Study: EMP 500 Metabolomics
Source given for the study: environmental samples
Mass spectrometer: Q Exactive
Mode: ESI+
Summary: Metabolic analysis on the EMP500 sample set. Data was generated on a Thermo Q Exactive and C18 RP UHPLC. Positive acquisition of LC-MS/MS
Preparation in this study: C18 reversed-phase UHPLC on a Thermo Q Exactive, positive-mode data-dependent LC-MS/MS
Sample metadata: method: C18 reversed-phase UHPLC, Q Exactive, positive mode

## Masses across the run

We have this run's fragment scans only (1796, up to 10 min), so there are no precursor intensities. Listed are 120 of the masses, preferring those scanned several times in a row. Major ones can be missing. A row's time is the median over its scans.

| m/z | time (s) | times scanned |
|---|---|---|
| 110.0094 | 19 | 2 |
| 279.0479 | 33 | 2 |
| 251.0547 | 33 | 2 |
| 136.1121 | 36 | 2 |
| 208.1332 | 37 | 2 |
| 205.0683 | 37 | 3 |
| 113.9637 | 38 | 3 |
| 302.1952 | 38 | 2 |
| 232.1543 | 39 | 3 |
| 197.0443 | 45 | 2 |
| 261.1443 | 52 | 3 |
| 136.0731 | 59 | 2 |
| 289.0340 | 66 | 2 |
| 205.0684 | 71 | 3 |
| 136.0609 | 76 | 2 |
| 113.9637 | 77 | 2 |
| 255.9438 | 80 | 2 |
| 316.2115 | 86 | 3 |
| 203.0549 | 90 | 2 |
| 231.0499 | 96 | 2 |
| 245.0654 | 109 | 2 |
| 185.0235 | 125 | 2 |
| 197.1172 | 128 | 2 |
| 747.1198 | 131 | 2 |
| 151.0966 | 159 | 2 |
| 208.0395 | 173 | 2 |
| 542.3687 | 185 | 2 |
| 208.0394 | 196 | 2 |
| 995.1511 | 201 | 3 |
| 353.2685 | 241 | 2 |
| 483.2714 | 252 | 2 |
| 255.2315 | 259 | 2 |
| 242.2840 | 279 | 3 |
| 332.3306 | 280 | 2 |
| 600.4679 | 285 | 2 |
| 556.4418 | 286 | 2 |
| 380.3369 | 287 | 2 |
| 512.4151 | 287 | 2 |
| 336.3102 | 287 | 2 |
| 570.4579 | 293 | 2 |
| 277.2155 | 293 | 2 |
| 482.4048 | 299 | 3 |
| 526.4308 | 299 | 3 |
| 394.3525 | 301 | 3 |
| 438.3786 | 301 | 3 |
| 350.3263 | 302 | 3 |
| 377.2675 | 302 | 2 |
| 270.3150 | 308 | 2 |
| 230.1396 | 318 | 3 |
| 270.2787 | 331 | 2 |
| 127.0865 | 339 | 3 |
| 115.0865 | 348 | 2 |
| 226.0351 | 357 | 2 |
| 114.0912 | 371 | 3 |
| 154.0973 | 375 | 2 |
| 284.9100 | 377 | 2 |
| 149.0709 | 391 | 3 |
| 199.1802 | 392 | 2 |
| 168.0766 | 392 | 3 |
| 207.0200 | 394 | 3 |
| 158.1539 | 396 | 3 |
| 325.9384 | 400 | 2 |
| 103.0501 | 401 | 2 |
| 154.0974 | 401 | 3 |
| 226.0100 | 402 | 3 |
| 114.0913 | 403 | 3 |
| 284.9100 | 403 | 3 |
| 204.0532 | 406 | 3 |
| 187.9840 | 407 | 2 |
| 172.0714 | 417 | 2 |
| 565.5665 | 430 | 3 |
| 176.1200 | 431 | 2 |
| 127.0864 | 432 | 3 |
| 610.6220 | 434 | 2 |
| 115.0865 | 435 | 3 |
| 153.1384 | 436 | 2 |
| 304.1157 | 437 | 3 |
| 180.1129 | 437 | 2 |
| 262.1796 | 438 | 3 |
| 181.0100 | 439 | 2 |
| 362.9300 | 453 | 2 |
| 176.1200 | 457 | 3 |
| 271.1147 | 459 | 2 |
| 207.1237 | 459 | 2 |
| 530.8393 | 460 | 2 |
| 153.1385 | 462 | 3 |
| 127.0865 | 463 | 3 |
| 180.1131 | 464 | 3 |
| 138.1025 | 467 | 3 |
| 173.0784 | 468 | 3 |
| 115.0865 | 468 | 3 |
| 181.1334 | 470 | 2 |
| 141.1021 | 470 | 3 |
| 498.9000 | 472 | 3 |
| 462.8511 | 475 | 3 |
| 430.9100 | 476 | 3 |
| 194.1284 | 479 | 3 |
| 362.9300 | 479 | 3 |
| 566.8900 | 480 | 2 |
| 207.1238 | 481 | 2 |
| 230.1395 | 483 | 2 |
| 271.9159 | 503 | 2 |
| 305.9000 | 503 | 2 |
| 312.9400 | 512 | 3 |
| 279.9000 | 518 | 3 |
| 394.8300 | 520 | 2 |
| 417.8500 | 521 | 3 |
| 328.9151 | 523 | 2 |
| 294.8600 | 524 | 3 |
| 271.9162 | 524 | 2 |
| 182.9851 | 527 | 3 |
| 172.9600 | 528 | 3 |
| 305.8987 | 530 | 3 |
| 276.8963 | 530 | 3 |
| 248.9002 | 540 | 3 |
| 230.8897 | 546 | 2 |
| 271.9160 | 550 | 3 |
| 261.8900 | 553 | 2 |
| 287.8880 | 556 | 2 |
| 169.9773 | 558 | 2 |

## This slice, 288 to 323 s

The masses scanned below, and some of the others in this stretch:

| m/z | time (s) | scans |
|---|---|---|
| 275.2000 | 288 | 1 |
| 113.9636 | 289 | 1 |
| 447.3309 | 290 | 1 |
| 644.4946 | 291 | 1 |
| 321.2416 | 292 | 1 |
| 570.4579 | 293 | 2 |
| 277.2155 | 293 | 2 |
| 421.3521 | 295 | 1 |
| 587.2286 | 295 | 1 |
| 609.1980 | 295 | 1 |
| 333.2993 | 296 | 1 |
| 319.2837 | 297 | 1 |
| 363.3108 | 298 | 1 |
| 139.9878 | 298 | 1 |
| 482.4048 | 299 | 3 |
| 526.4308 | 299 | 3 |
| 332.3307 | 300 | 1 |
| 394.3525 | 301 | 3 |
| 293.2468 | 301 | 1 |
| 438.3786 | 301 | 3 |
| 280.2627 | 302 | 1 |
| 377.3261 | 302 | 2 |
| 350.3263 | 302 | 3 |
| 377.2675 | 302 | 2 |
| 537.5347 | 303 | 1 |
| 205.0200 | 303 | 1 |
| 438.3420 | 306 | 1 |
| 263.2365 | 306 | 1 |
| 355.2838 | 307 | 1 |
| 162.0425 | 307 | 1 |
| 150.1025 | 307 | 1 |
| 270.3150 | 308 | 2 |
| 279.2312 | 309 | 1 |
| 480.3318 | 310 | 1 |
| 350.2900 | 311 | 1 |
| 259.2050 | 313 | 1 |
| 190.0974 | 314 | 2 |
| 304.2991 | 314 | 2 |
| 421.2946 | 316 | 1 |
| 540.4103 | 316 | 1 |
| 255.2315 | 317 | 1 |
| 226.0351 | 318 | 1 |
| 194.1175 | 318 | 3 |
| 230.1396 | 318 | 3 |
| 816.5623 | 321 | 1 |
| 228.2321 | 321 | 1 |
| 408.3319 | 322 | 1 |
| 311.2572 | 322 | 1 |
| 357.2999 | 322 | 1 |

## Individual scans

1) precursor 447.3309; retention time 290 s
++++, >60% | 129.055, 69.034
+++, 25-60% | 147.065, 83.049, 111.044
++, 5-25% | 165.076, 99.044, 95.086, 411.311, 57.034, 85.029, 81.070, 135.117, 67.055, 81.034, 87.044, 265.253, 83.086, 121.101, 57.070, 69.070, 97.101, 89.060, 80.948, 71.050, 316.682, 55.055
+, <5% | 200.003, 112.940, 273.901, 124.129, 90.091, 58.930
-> C24H47O7+; most likely C24H46O7 as [M+H]+. No structure assigned. Confidence 0.97. Class: Fatty Acyls.
Peak assignments:
m/z 55.055 C4H7+
m/z 57.034 C3H5O+
m/z 57.070 C4H9+
m/z 67.055 C5H7+
m/z 69.034 C4H5O+
m/z 69.070 C5H9+
m/z 71.050 C4H7O+
m/z 81.034 C5H5O+
m/z 81.070 C6H9+
m/z 83.049 C5H7O+
m/z 83.086 C6H11+
m/z 85.029 C4H5O2+
m/z 87.044 C4H7O2+
m/z 95.086 C7H11+
m/z 97.101 C7H13+
m/z 99.044 C5H7O2+
m/z 111.044 C6H7O2+
m/z 121.101 C9H13+
m/z 129.055 C6H9O3+
m/z 135.117 C10H15+
m/z 147.065 C6H11O4+
m/z 165.076 C6H13O5+
m/z 265.253 C18H33O+ (C6H14O6 lost)
m/z 411.311 C24H43O5+ (2 H2O lost)

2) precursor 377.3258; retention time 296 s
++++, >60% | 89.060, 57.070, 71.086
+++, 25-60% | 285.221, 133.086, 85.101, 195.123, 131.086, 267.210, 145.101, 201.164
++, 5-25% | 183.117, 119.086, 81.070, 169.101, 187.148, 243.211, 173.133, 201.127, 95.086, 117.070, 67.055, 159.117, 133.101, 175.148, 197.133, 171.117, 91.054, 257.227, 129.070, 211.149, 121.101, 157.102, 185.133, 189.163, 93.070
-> C21H45O5+; most likely C21H44O5 as [M+H]+. No structure assigned. Confidence 0.72. Class: Organooxygen compounds.
Peak assignments:
m/z 57.070 C4H9+
m/z 67.055 C5H7+
m/z 71.086 C5H11+
m/z 81.070 C6H9+
m/z 85.101 C6H13+
m/z 91.054 C7H7+
m/z 93.070 C7H9+
m/z 95.086 C7H11+
m/z 117.070 C9H9+
m/z 119.086 C9H11+
m/z 121.101 C9H13+
m/z 131.086 C10H11+
m/z 133.101 C10H13+
m/z 145.101 C11H13+
m/z 159.117 C12H15+
m/z 173.133 C13H17+
m/z 175.148 C13H19+
m/z 187.148 C14H19+
m/z 189.163 C14H21+
m/z 195.123 C8H19O5+ (C13H26 lost)
m/z 201.164 C15H21+

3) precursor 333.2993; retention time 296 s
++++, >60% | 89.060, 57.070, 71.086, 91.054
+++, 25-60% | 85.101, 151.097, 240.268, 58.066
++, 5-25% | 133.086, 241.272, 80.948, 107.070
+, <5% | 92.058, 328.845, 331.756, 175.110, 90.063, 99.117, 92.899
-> [M+H]+ of C19H40O4; a weak lead is 2-[2-(2-tridecoxyethoxy)ethoxy]ethanol, CCCCCCCCCCCCCOCCOCCOCCO or something close to it. Confidence 0.57. Class: Organooxygen compounds.
Peak assignments:
m/z 57.070 C4H9+
m/z 71.086 C5H11+
m/z 85.101 C6H13+
m/z 91.054 C7H7+
m/z 107.070 C4H11O3+
m/z 151.097 C6H15O4+ (C13H26 lost)

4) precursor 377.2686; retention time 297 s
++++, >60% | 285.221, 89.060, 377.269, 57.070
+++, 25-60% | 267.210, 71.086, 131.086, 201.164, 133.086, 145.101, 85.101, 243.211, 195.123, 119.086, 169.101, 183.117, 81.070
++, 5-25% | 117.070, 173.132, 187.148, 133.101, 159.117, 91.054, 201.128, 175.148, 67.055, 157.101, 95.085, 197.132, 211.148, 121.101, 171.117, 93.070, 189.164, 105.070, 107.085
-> Best ion formula, uncertain: C23H37O4+. Confidence 0.70.
Peak assignments:
m/z 57.070 C4H9+
m/z 67.055 C5H7+
m/z 71.086 C5H11+
m/z 81.070 C6H9+
m/z 85.101 C6H13+
m/z 91.054 C7H7+
m/z 93.070 C7H9+
m/z 95.085 C7H11+
m/z 105.070 C8H9+
m/z 107.085 C8H11+
m/z 117.070 C9H9+
m/z 119.086 C9H11+
m/z 121.101 C9H13+
m/z 131.086 C10H11+
m/z 133.101 C10H13+
m/z 145.101 C11H13+
m/z 157.101 C12H13+
m/z 159.117 C12H15+
m/z 169.101 C13H13+
m/z 171.117 C13H15+
m/z 173.132 C13H17+
m/z 175.148 C13H19+
m/z 183.117 C14H15+
m/z 187.148 C14H19+ (C9H18O4 lost)
m/z 189.164 C14H21+ (C9H16O4 lost)
m/z 197.132 C15H17+
m/z 201.128 C14H17O+ (C9H20O3 lost)
m/z 201.164 C15H21+ (C8H16O4 lost)
m/z 243.211 C18H27+ (C5H10O4 lost)
m/z 267.210 C20H27+
m/z 285.221 C20H29O+ (C3H8O3 lost)
m/z 377.269 C23H37O4+ precursor

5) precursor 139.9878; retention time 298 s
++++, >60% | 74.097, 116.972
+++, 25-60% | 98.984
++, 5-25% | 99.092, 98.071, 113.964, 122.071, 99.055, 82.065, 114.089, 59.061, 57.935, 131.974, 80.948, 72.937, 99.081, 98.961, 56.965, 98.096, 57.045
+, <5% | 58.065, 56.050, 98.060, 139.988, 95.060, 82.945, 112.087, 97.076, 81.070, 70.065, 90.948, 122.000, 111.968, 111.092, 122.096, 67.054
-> Likely inorganic or metal-containing ion. A better scan would help confirm this. Confidence 0.78.

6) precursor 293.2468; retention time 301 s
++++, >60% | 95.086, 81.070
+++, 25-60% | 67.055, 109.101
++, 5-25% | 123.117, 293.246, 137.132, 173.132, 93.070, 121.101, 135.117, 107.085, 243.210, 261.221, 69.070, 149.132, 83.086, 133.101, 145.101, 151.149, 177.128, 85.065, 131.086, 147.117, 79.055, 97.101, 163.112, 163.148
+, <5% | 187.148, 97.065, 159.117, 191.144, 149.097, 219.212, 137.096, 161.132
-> Tentatively the lipid FA 18:3 methyl ester (C19H32O2, [M+H]+). Confidence 0.59.
Peak assignments:
m/z 67.055 C5H7+
m/z 69.070 C5H9+
m/z 79.055 C6H7+
m/z 81.070 C6H9+
m/z 83.086 C6H11+
m/z 85.065 C5H9O+
m/z 93.070 C7H9+
m/z 95.086 C7H11+ (C12H22O2 lost)
m/z 97.101 C7H13+ (C12H20O2 lost)
m/z 107.085 C8H11+ (C11H22O2 lost)
m/z 109.101 C8H13+ (C11H20O2 lost)
m/z 121.101 C9H13+ (C10H20O2 lost)
m/z 123.117 C9H15+ (C10H18O2 lost)
m/z 131.086 C10H11+
m/z 133.101 C10H13+ (C9H20O2 lost)
m/z 135.117 C10H15+ (C9H18O2 lost)
m/z 137.132 C10H17+ (C9H16O2 lost)
m/z 145.101 C11H13+
m/z 147.117 C11H15+ (C8H18O2 lost)
m/z 149.132 C11H17+ (C8H16O2 lost)
m/z 151.149 C11H19+ (C8H14O2 lost)
m/z 163.112 C11H15O+ (C8H18O lost)
m/z 163.148 C12H19+ (C7H14O2 lost)
m/z 177.128 C12H17O+ (C7H16O lost)
m/z 243.210 C18H27+
m/z 261.221 C18H29O+ (CH4O lost)
m/z 293.246 C19H33O2+ precursor

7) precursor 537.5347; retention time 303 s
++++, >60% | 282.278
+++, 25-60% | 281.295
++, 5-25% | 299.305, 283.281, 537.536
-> [M+H]+ of C34H68N2O2; a weak lead is N-[2-(hexadecanoylamino)ethyl]hexadecanamide, CCCCCCCCCCCCCCCC(=O)NCCNC(=O)CCCCCCCCCCCCCCC or something close to it. Confidence 0.68. Class: Fatty Acyls.
Peak assignments:
m/z 281.295 C18H37N2+
m/z 282.278 C18H36NO+
m/z 299.305 C18H39N2O+
m/z 537.536 C34H69N2O2+ precursor

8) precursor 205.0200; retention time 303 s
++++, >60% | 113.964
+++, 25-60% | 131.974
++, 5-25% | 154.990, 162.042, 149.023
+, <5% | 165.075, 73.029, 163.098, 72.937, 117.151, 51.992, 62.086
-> Likely inorganic or metal-containing ion. Confidence 0.80.

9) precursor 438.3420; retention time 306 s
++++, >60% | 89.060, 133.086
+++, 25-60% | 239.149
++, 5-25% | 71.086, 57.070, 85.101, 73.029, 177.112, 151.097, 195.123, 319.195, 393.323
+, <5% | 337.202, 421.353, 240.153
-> C22H48NO7+; most likely C22H44O7 as [M+NH4]+. No structure assigned. Confidence 0.85. Class: Carboxylic acids and derivatives.
Peak assignments:
m/z 57.070 C4H9+
m/z 71.086 C5H11+
m/z 73.029 C3H5O2+
m/z 85.101 C6H13+
m/z 89.060 C4H9O2+
m/z 133.086 C6H13O3+
m/z 151.097 C6H15O4+
m/z 177.112 C8H17O4+
m/z 195.123 C8H19O5+
m/z 239.149 C10H23O6+ (C12H25NO lost)
m/z 393.323 C21H45O6+ (CH3NO lost)

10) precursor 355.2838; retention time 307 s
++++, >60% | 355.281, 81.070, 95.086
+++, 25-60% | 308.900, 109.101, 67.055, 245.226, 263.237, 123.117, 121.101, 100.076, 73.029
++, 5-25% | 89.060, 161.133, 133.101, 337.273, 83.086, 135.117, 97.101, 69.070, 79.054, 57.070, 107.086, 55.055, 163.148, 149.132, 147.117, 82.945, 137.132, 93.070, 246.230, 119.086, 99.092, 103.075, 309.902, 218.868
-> Neutral losses: H2O to 337.273. Small ions: 163.148 C12H19+, 149.132 C11H17+, 147.117 C11H15+, 137.132 C10H17+, 135.117 C10H15+, 133.101 C10H13+, 123.117 C9H15+, 121.101 C9H13+, 119.086 C9H11+, 109.101 C8H13+, 107.086 C8H11+, 99.092 C5H11N2+, 97.101 C7H13+, 95.086 C7H11+, 93.070 C7H9+, 89.060 C4H9O2+, 83.086 C6H11+, 81.070 C6H9+, 79.054 C6H7+, 73.029 C3H5O2+, 69.070 C5H9+, 67.055 C5H7+, 57.070 C4H9+, 55.055 C4H7+. Formula: undetermined. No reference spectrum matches.

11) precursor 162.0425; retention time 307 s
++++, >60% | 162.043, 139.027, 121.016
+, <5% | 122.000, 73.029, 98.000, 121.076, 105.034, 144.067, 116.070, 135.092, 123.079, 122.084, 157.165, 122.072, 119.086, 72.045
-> Reads as calcium adduct ion (CaC2H10N4O2+). Confidence 0.67.

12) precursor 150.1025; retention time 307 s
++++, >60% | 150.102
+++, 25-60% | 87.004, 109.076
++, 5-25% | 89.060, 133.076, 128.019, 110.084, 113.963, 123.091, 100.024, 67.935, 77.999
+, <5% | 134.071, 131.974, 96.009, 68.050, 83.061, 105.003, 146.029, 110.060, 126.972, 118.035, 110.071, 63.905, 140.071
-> Ion formula C8H12N3+; adduct and structure open. A better scan would help confirm this.

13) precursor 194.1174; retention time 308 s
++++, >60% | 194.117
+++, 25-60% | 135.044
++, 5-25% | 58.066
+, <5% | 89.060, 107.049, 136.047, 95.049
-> C11H16NO2+; most likely C11H16NO2 as [M]+. No structure assigned. Confidence 0.88.
Candidates for C11H16NO2 [M]+, with the chance of each:
0.57 (4-carboxyphenyl)methyl-trimethylazanium, C[N+](C)(C)Cc1ccc(C(=O)O)cc1
0.06 (3-carboxyphenyl)methyl-trimethylazanium, C[N+](C)(C)Cc1cccc(C(=O)O)c1
0.37 none of these
Peak assignments:
m/z 58.066 C3H8N+ (C8H8O2 lost)
m/z 107.049 C7H7O+ (C4H9NO lost)
m/z 135.044 C8H7O2+ (C3H9N lost)
m/z 194.117 C11H16NO2+ precursor

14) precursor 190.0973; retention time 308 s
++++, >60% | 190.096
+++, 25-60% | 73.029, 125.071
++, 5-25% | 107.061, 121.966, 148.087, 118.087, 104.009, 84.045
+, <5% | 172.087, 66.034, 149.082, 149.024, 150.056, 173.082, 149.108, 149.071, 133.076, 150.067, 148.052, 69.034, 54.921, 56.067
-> Neutral losses: H2O to 172.087, C2H2O to 148.087. Small ions: 148.087 C8H10N3+, 133.076 C8H9N2+, 107.061 C6H7N2+, 84.045 C4H6NO+, 69.034 C4H5O+, 66.034 C4H4N+. Formula: undetermined. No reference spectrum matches.

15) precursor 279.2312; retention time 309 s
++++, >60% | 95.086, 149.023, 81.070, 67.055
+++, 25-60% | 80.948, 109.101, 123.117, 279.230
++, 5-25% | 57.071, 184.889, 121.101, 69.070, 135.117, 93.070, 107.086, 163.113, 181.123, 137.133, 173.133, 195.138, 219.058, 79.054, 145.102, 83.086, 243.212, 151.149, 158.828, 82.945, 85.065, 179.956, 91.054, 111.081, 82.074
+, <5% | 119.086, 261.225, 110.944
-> Tentatively the lipid FA 18:2;O (C18H32O3, [M+H-H2O]+). Confidence 0.53.
Peak assignments:
m/z 57.071 C4H9+
m/z 67.055 C5H7+
m/z 69.070 C5H9+
m/z 79.054 C6H7+
m/z 81.070 C6H9+ (C12H22O2 lost)
m/z 83.086 C6H11+ (C12H20O2 lost)
m/z 85.065 C5H9O+ (C13H22O lost)
m/z 91.054 C7H7+ (C11H24O2 lost)
m/z 93.070 C7H9+ (C11H22O2 lost)
m/z 95.086 C7H11+ (C11H20O2 lost)
m/z 107.086 C8H11+ (C10H20O2 lost)
m/z 109.101 C8H13+ (C10H18O2 lost)
m/z 111.081 C7H11O+ (C11H20O lost)
m/z 119.086 C9H11+ (C9H20O2 lost)
m/z 121.101 C9H13+ (C9H18O2 lost)
m/z 123.117 C9H15+ (C9H16O2 lost)
m/z 135.117 C10H15+ (C8H16O2 lost)
m/z 137.133 C10H17+ (C8H14O2 lost)
m/z 151.149 C11H19+ (C7H12O2 lost)
m/z 163.113 C11H15O+ (C7H16O lost)
m/z 181.123 C11H17O2+ (C7H14 lost)
m/z 195.138 C12H19O2+ (C6H12 lost)
m/z 243.212 C18H27+ (2 H2O lost)
m/z 279.230 C18H31O2+ precursor

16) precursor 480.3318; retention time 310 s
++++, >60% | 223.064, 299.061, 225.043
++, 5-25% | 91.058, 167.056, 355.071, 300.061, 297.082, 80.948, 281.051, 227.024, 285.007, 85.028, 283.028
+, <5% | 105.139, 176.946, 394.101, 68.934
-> Likely siloxane background ion. Confidence 0.95.

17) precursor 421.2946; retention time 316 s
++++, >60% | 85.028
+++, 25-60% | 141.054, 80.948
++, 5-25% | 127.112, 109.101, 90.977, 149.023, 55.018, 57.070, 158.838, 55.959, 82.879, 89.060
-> Best ion formula, uncertain: C25H41O5+. Another ion of the same compound would help confirm this. Confidence 0.55.
Peak assignments:
m/z 55.018 C3H3O+
m/z 57.070 C4H9+
m/z 85.028 C4H5O2+
m/z 109.101 C8H13+
m/z 127.112 C8H15O+
m/z 141.054 C7H9O3+
m/z 149.023 C8H5O3+

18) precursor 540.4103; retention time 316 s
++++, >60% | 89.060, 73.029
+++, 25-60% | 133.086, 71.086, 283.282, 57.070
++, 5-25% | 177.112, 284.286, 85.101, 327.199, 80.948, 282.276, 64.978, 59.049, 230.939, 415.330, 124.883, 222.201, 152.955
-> C27H58NO9+; most likely C27H54O9 as [M+NH4]+. No structure assigned. Confidence 0.84. Class: Carboxylic acids and derivatives.
Peak assignments:
m/z 57.070 C4H9+
m/z 59.049 C3H7O+
m/z 71.086 C5H11+
m/z 73.029 C3H5O2+
m/z 85.101 C6H13+
m/z 89.060 C4H9O2+
m/z 133.086 C6H13O3+
m/z 177.112 C8H17O4+

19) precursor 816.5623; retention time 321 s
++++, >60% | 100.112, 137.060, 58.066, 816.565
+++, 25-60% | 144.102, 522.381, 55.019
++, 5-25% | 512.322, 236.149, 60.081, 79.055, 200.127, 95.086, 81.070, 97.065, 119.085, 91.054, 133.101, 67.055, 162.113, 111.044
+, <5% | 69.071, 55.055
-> Small ions: 144.102 C7H14NO2+, 133.101 C10H13+, 119.085 C9H11+, 111.044 C6H7O2+, 100.112 C6H14N+, 95.086 C7H11+, 91.054 C7H7+, 81.070 C6H9+, 79.055 C6H7+, 67.055 C5H7+, 60.081 C3H10N+, 58.066 C3H8N+, 55.019 C3H3O+. Formula: undetermined. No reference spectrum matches.

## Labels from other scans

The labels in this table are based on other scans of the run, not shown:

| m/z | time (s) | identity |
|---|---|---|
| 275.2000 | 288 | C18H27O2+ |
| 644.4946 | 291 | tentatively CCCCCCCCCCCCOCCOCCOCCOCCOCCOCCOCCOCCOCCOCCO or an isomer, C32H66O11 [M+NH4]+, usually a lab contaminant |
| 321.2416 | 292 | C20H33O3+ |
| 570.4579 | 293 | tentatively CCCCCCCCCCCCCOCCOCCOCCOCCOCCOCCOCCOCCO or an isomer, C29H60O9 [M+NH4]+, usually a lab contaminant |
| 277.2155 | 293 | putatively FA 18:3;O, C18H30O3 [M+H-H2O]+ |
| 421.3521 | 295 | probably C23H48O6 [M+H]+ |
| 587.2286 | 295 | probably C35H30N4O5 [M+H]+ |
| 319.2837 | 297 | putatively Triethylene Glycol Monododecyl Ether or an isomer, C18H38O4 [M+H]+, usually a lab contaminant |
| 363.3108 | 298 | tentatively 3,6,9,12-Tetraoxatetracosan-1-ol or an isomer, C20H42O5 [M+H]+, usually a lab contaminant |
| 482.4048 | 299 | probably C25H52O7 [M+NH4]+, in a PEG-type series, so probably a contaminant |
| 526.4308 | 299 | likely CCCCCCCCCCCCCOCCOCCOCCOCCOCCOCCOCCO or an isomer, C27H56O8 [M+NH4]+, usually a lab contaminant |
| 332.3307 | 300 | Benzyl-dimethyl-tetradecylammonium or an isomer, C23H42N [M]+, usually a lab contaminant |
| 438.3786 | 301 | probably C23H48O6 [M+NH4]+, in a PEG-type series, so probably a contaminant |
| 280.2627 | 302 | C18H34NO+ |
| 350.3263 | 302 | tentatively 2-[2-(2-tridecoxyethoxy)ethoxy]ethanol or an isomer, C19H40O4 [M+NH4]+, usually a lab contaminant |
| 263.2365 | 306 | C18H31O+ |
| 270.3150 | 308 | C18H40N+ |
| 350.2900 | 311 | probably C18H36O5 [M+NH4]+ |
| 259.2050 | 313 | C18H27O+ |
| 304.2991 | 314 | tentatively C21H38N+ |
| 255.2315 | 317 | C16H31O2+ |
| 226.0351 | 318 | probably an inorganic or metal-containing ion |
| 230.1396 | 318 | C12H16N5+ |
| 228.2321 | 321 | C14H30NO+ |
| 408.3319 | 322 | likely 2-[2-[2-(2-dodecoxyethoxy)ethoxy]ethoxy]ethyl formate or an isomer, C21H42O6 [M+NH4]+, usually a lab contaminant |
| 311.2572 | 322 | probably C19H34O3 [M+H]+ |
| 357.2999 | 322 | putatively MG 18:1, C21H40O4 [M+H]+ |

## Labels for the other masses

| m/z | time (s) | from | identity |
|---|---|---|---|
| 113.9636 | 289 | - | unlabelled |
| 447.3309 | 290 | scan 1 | probably C24H46O7 [M+H]+ |
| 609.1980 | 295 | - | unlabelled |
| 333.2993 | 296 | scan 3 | tentatively 2-[2-(2-tridecoxyethoxy)ethoxy]ethanol or an isomer, C19H40O4 [M+H]+, usually a lab contaminant |
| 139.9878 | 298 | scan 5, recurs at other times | probably an inorganic or metal-containing ion (perhaps background, or a peak's tail) |
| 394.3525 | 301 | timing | probably [M+NH4]+ of the molecule that gives 377.3261 (C21H44O5) |
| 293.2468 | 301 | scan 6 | tentatively FA 18:3 methyl ester, C19H32O2 [M+H]+ |
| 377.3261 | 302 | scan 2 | probably C21H44O5 [M+H]+ |
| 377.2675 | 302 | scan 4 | tentatively C23H37O4+ |
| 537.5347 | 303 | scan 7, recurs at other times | tentatively N-[2-(hexadecanoylamino)ethyl]hexadecanamide or an isomer, C34H68N2O2 [M+H]+, usually a lab contaminant (perhaps background, or a peak's tail) |
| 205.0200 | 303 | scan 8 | probably an inorganic or metal-containing ion |
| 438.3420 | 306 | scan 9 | probably C22H44O7 [M+NH4]+ |
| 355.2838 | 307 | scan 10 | unlabelled |
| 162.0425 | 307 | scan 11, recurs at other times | probably a calcium adduct ion (perhaps background, or a peak's tail) |
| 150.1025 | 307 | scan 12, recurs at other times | probably C8H12N3+ (perhaps background, or a peak's tail) |
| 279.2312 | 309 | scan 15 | tentatively FA 18:2;O, C18H32O3 [M+H-H2O]+ |
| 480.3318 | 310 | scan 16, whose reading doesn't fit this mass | unlabelled |
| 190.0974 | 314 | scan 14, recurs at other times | unlabelled (perhaps background, or a peak's tail) |
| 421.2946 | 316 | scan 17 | tentatively C25H41O5+ |
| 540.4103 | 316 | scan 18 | probably C27H54O9 [M+NH4]+ |
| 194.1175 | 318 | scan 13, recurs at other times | probably C11H16NO2 [M]+ (perhaps background, or a peak's tail) |
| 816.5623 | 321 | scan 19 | unlabelled |

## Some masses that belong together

- At 302 s, 2 masses probably come from one molecule, C21H44O5: 377.3261 [M+H]+ and 394.3525 [M+NH4]+.